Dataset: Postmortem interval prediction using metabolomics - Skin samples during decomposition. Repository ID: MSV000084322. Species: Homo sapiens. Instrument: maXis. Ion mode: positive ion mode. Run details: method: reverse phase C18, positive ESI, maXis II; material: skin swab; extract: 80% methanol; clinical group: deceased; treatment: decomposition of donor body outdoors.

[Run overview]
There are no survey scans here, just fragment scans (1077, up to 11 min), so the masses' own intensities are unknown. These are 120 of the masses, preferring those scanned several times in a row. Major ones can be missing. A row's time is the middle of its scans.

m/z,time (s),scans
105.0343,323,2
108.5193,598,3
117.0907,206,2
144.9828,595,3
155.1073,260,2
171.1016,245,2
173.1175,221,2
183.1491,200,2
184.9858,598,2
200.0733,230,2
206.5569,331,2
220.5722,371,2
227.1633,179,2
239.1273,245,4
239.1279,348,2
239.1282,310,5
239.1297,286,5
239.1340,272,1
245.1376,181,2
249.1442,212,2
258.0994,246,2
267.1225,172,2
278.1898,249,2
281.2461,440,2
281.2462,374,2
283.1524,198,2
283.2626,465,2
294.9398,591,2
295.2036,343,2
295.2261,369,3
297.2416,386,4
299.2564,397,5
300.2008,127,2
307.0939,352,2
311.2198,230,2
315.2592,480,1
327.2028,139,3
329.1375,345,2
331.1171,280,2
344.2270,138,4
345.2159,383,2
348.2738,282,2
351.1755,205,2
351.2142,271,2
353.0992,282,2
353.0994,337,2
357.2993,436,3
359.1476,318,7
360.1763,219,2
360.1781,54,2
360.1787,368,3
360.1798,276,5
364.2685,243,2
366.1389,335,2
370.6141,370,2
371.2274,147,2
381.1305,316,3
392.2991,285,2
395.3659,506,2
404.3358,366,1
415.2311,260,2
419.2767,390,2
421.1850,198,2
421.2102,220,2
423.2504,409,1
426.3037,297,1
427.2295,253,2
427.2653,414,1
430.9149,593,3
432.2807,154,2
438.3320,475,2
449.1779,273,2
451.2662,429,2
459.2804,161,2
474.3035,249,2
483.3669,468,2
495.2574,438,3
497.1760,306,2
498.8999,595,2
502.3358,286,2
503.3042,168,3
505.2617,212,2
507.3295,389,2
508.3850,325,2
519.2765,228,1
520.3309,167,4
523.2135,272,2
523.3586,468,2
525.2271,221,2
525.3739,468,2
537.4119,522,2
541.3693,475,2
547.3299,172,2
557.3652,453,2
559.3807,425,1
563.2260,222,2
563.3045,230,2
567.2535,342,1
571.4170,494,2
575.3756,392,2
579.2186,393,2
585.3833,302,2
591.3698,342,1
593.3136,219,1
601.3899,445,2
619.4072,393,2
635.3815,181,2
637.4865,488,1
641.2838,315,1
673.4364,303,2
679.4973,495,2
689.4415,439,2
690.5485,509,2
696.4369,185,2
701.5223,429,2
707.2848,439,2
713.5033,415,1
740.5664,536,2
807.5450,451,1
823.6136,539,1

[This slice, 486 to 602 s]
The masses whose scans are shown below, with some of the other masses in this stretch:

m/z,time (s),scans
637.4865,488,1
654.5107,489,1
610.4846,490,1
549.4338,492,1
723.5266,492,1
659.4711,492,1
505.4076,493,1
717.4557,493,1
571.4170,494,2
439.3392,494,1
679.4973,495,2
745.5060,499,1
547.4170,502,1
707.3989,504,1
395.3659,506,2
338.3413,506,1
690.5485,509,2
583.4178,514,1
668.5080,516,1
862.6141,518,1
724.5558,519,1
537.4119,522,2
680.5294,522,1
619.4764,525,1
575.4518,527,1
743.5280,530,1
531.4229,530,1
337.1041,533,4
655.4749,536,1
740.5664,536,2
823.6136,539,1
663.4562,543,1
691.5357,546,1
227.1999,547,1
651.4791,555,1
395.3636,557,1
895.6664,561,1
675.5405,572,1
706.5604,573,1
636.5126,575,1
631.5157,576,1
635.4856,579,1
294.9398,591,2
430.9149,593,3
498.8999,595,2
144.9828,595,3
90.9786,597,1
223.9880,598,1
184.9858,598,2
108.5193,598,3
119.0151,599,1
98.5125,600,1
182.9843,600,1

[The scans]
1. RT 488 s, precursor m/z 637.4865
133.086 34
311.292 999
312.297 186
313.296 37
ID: Ion formula probably C34H69O10+. This ion alone may not settle the call.
Peak formulas, by exact mass:
  m/z 311.292 C20H39O2+

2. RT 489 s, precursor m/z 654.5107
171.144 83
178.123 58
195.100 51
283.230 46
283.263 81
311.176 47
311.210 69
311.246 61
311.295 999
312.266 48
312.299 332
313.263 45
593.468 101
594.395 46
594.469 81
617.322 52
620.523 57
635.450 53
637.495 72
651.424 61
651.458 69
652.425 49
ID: Ion formula probably C34H72NO10+. This scan alone may not settle the call.
Peak formulas, by exact mass:
  m/z 178.123 C11H16NO+
  m/z 195.100 C11H15O3+
  m/z 283.263 C18H35O2+
  m/z 311.295 C20H39O2+
  m/z 593.468 C32H65O9+ (loss of C2H7NO)
  m/z 637.495 C34H69O10+ (loss of NH3)
Candidates for C34H68O10 [M+NH4]+, with the chance of each:
  CCCCCCCCCCCCCCCCCC(=O)OCCOCCOCCOCCOCCOCCOCCOCCO: 0.30
  not listed: 0.70

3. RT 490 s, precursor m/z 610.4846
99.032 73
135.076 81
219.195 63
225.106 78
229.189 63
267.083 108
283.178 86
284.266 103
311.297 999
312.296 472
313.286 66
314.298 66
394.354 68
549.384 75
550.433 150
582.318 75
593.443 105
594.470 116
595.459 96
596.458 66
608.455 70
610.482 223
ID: Ion formula probably C32H68NO9+. This ion alone may not settle the call.
Peak formulas, by exact mass:
  m/z 219.195 C12H27O3+
  m/z 311.297 C20H39O2+
  m/z 313.286 C23H37+
  m/z 550.433 C29H60NO8+ (loss of C3H8O)

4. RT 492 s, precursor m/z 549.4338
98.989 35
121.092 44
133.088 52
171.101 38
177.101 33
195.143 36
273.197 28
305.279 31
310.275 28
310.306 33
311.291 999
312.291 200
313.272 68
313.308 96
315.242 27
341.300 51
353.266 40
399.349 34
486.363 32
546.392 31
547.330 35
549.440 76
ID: Ion formula probably C30H61O8+. This ion alone may not settle the call. Some main peaks are unassigned, so the spectrum may be mixed.

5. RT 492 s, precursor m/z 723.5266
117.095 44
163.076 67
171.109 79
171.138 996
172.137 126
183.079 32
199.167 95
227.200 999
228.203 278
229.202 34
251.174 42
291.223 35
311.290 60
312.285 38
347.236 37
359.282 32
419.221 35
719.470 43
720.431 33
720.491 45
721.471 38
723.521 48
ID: [M+H]+ of C38H74O12; a weak lead is CCCCCCCCCCCC(=O)OCCOCCOCCOCCOCCOCCOCCOCCOCCOC(=O)CCCCCCC or something close to it.
Peak formulas, by exact mass:
  m/z 163.076 C10H11O2+
  m/z 171.138 C10H19O2+
  m/z 199.167 C12H23O2+
  m/z 227.200 C14H27O2+
  m/z 723.521 precursor

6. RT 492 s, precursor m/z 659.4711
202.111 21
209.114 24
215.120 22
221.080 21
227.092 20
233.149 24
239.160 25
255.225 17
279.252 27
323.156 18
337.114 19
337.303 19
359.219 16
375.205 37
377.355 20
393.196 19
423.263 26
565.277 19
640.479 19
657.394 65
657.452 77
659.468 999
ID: Ion formula probably C34H68NaO10+. This ion alone may not settle the call.

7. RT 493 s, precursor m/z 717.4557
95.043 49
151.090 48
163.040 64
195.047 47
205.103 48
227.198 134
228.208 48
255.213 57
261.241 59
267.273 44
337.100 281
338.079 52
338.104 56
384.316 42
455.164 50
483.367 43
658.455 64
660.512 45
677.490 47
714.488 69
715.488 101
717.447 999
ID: Ion formula probably C36H70KO11+. This ion alone may not settle the call.

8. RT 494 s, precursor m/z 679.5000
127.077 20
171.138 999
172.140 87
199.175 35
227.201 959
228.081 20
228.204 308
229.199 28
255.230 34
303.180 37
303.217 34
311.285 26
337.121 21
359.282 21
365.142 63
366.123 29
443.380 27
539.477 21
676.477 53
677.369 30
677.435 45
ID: [M+H]+ of C36H70O11; probably CCCCCCCCCCCC(=O)OCCOCCOCCOCCOCCOCCOCCOCCOC(=O)CCCCCCC or a near isomer.
Peak formulas, by exact mass:
  m/z 171.138 C10H19O2+
  m/z 227.201 C14H27O2+

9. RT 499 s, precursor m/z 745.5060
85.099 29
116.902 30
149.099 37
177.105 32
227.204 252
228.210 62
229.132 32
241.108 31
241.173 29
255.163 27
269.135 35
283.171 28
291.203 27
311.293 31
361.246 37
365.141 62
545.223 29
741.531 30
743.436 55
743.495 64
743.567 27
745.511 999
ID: Ion formula probably C38H74NaO12+. This ion alone may not settle the call.

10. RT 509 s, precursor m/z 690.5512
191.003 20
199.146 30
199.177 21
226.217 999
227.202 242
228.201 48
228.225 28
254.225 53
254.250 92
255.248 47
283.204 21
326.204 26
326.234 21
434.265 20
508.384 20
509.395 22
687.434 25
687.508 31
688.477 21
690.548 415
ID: Tentatively the lipid HexCer 32:0;O3 (C38H75NO9, [M+H]+).
Peak formulas, by exact mass:
  m/z 226.217 C14H28NO+
  m/z 227.202 C14H27O2+
  m/z 254.250 C16H32NO+
  m/z 690.548 precursor

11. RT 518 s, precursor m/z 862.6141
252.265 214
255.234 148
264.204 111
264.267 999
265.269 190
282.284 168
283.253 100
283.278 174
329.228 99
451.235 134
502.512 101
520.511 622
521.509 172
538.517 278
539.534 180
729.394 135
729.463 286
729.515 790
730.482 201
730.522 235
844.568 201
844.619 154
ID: Tentatively the lipid Hex2Cer 34:1;O2 (C46H87NO13, [M+H]+).
Peak formulas, by exact mass:
  m/z 255.234 C16H31O2+
  m/z 264.267 C18H34N+
  m/z 329.228 C25H29+
  m/z 451.235 C24H35O8+
  m/z 520.511 C34H66NO2+
  m/z 538.517 C34H68NO3+
  m/z 729.515 C40H73O11+
  m/z 730.522 C43H72NO8+
  m/z 844.619 C46H86NO12+ (loss of H2O)

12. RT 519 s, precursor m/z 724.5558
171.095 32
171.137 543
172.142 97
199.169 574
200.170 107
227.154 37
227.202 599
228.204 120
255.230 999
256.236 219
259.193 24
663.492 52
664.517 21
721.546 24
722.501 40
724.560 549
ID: Ion C38H78NO11+, likely [M+NH4]+ of C38H74O11; structure open. Class: Glycerolipids.
Peak formulas, by exact mass:
  m/z 171.137 C10H19O2+
  m/z 199.169 C12H23O2+
  m/z 227.202 C14H27O2+
  m/z 255.230 C16H31O2+
  m/z 724.560 precursor
Candidates for C38H74O11 [M+NH4]+, with the chance of each:
  CCCCCCCCCCCC(=O)OCCOCCOCCOCCOCCOCCOCCOCCOC(=O)CCCCCCCCC: 0.48
  CCCCCCCCCCCCCC(=O)OCCOCCOCCOCCOCCOCCOCCOCCOC(=O)CCCCCCC (in silico): 0.06
  not listed: 0.46

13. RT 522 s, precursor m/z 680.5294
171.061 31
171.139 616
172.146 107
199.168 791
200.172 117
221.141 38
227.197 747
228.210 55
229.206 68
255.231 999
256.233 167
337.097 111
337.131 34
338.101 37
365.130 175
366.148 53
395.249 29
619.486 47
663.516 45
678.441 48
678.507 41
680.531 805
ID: Ion C36H74NO10+, likely [M+NH4]+ of C36H70O10; structure open. Class: Fatty Acyls.
Peak formulas, by exact mass:
  m/z 171.139 C10H19O2+
  m/z 199.168 C12H23O2+
  m/z 255.231 C16H31O2+
  m/z 680.531 precursor
Candidates for C36H70O10 [M+NH4]+, with the chance of each:
  CCCCCCCCCCCC(=O)OCCOCCOCCOCCOCCOCCOCCOC(=O)CCCCCCCCC: 0.50
  CCCCCCCCCCCCCC(=O)OCCOCCOCCOCCOCCOCCOCCOC(=O)CCCCCCC (in silico): 0.06
  not listed: 0.44

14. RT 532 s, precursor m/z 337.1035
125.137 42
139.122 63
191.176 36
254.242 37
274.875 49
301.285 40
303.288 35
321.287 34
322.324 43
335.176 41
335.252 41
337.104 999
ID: Ion formula probably C18H18NaO5+. This ion alone may not settle the call.

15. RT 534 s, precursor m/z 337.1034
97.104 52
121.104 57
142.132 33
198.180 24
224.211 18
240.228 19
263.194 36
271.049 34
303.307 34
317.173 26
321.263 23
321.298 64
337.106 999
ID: Ion formula probably C18H18NaO5+. This ion alone may not settle the call.

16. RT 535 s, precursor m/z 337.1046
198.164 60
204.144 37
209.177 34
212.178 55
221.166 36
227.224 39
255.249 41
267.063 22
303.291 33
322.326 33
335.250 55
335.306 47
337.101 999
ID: Ion formula probably C18H18NaO5+. This ion alone may not settle the call.

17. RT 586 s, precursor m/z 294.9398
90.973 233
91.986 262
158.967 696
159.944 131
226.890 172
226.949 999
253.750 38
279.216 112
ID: Likely salt cluster ion.

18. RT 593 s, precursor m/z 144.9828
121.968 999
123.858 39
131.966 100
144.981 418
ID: Ion formula probably C5H2N2NaS+. Some main peaks are unassigned, so the spectrum may be mixed.

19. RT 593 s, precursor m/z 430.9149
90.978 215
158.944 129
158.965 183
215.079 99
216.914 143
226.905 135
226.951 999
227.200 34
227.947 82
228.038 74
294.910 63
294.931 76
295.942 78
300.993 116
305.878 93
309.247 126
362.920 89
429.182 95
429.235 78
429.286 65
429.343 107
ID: Likely salt cluster ion. This scan alone may not settle the call.

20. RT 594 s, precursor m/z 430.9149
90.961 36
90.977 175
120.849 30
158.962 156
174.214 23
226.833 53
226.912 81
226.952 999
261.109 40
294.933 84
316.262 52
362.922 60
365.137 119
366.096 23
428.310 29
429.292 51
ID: Likely salt cluster ion.

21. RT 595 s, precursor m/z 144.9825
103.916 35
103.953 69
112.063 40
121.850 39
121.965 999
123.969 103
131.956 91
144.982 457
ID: Ion formula probably C5H2N2NaS+. This scan alone may not settle the call. Some main peaks are unassigned, so the spectrum may be mixed.

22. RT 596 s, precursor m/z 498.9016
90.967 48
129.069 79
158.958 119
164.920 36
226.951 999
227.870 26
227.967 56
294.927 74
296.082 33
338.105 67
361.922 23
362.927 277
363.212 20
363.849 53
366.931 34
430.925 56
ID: Likely salt cluster ion. This scan alone may not settle the call.

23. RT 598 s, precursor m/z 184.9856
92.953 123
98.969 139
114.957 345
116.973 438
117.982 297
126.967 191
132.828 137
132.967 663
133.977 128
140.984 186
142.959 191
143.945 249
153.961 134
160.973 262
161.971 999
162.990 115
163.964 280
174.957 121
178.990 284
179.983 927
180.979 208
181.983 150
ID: Likely inorganic or metal-containing ion. This scan alone may not settle the call.

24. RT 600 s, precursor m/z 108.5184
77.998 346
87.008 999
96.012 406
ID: Likely inorganic or metal-containing ion. This scan alone may not settle the call.

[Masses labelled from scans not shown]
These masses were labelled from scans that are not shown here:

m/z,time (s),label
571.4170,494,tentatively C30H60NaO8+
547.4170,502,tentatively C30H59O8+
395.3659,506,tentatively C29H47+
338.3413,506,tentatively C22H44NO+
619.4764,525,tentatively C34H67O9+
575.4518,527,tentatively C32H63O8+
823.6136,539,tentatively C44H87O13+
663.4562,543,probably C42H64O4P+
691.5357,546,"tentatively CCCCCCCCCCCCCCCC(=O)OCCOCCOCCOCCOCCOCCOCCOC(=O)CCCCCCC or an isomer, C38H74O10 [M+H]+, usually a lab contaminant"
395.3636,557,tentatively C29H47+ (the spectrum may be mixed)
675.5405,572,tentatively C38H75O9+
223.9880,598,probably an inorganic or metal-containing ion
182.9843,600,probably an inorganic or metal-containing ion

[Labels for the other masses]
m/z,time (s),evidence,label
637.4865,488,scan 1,tentatively C34H69O10+
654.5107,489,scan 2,tentatively C34H72NO10+
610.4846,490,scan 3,tentatively C32H68NO9+
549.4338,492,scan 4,tentatively C30H61O8+ (the spectrum may be mixed)
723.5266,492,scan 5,"tentatively CCCCCCCCCCCC(=O)OCCOCCOCCOCCOCCOCCOCCOCCOCCOC(=O)CCCCCCC or an isomer, C38H74O12 [M+H]+, usually a lab contaminant"
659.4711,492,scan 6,tentatively C34H68NaO10+
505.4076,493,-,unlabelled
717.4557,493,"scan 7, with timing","probably [M+K]+ of the molecule that gives 679.4973 (C36H70O11), usually a lab contaminant"
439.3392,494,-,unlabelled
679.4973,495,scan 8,"likely CCCCCCCCCCCC(=O)OCCOCCOCCOCCOCCOCCOCCOCCOC(=O)CCCCCCC or an isomer, C36H70O11 [M+H]+, usually a lab contaminant"
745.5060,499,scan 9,tentatively C38H74NaO12+
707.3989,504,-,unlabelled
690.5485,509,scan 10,"tentatively HexCer 32:0;O3, C38H75NO9 [M+H]+"
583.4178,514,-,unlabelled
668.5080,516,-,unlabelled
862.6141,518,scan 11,"tentatively Hex2Cer 34:1;O2, C46H87NO13 [M+H]+"
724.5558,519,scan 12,probably C38H74O11 [M+NH4]+
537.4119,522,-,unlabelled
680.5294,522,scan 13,probably C36H70O10 [M+NH4]+
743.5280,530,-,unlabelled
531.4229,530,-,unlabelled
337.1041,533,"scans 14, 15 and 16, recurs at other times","tentatively C18H18NaO5+ (perhaps background, or a peak's tail)"
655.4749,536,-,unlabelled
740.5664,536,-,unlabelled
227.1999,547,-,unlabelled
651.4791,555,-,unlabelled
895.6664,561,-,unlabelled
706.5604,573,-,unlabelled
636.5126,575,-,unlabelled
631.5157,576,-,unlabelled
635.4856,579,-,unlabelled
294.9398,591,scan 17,probably a salt cluster ion
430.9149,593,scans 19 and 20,probably a salt cluster ion
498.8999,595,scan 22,probably a salt cluster ion
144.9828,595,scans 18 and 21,tentatively C5H2N2NaS+ (the spectrum may be mixed)
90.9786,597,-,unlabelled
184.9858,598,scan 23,probably an inorganic or metal-containing ion
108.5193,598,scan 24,probably an inorganic or metal-containing ion
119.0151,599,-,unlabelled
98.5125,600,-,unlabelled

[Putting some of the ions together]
- At 495 s, 2 masses probably come from one molecule, likely CCCCCCCCCCCC(=O)OCCOCCOCCOCCOCCOCCOCCOCCOC(=O)CCCCCCC or an isomer (C36H70O11), usually a lab contaminant: 679.4973 [M+H]+ and 717.4557 [M+K]+.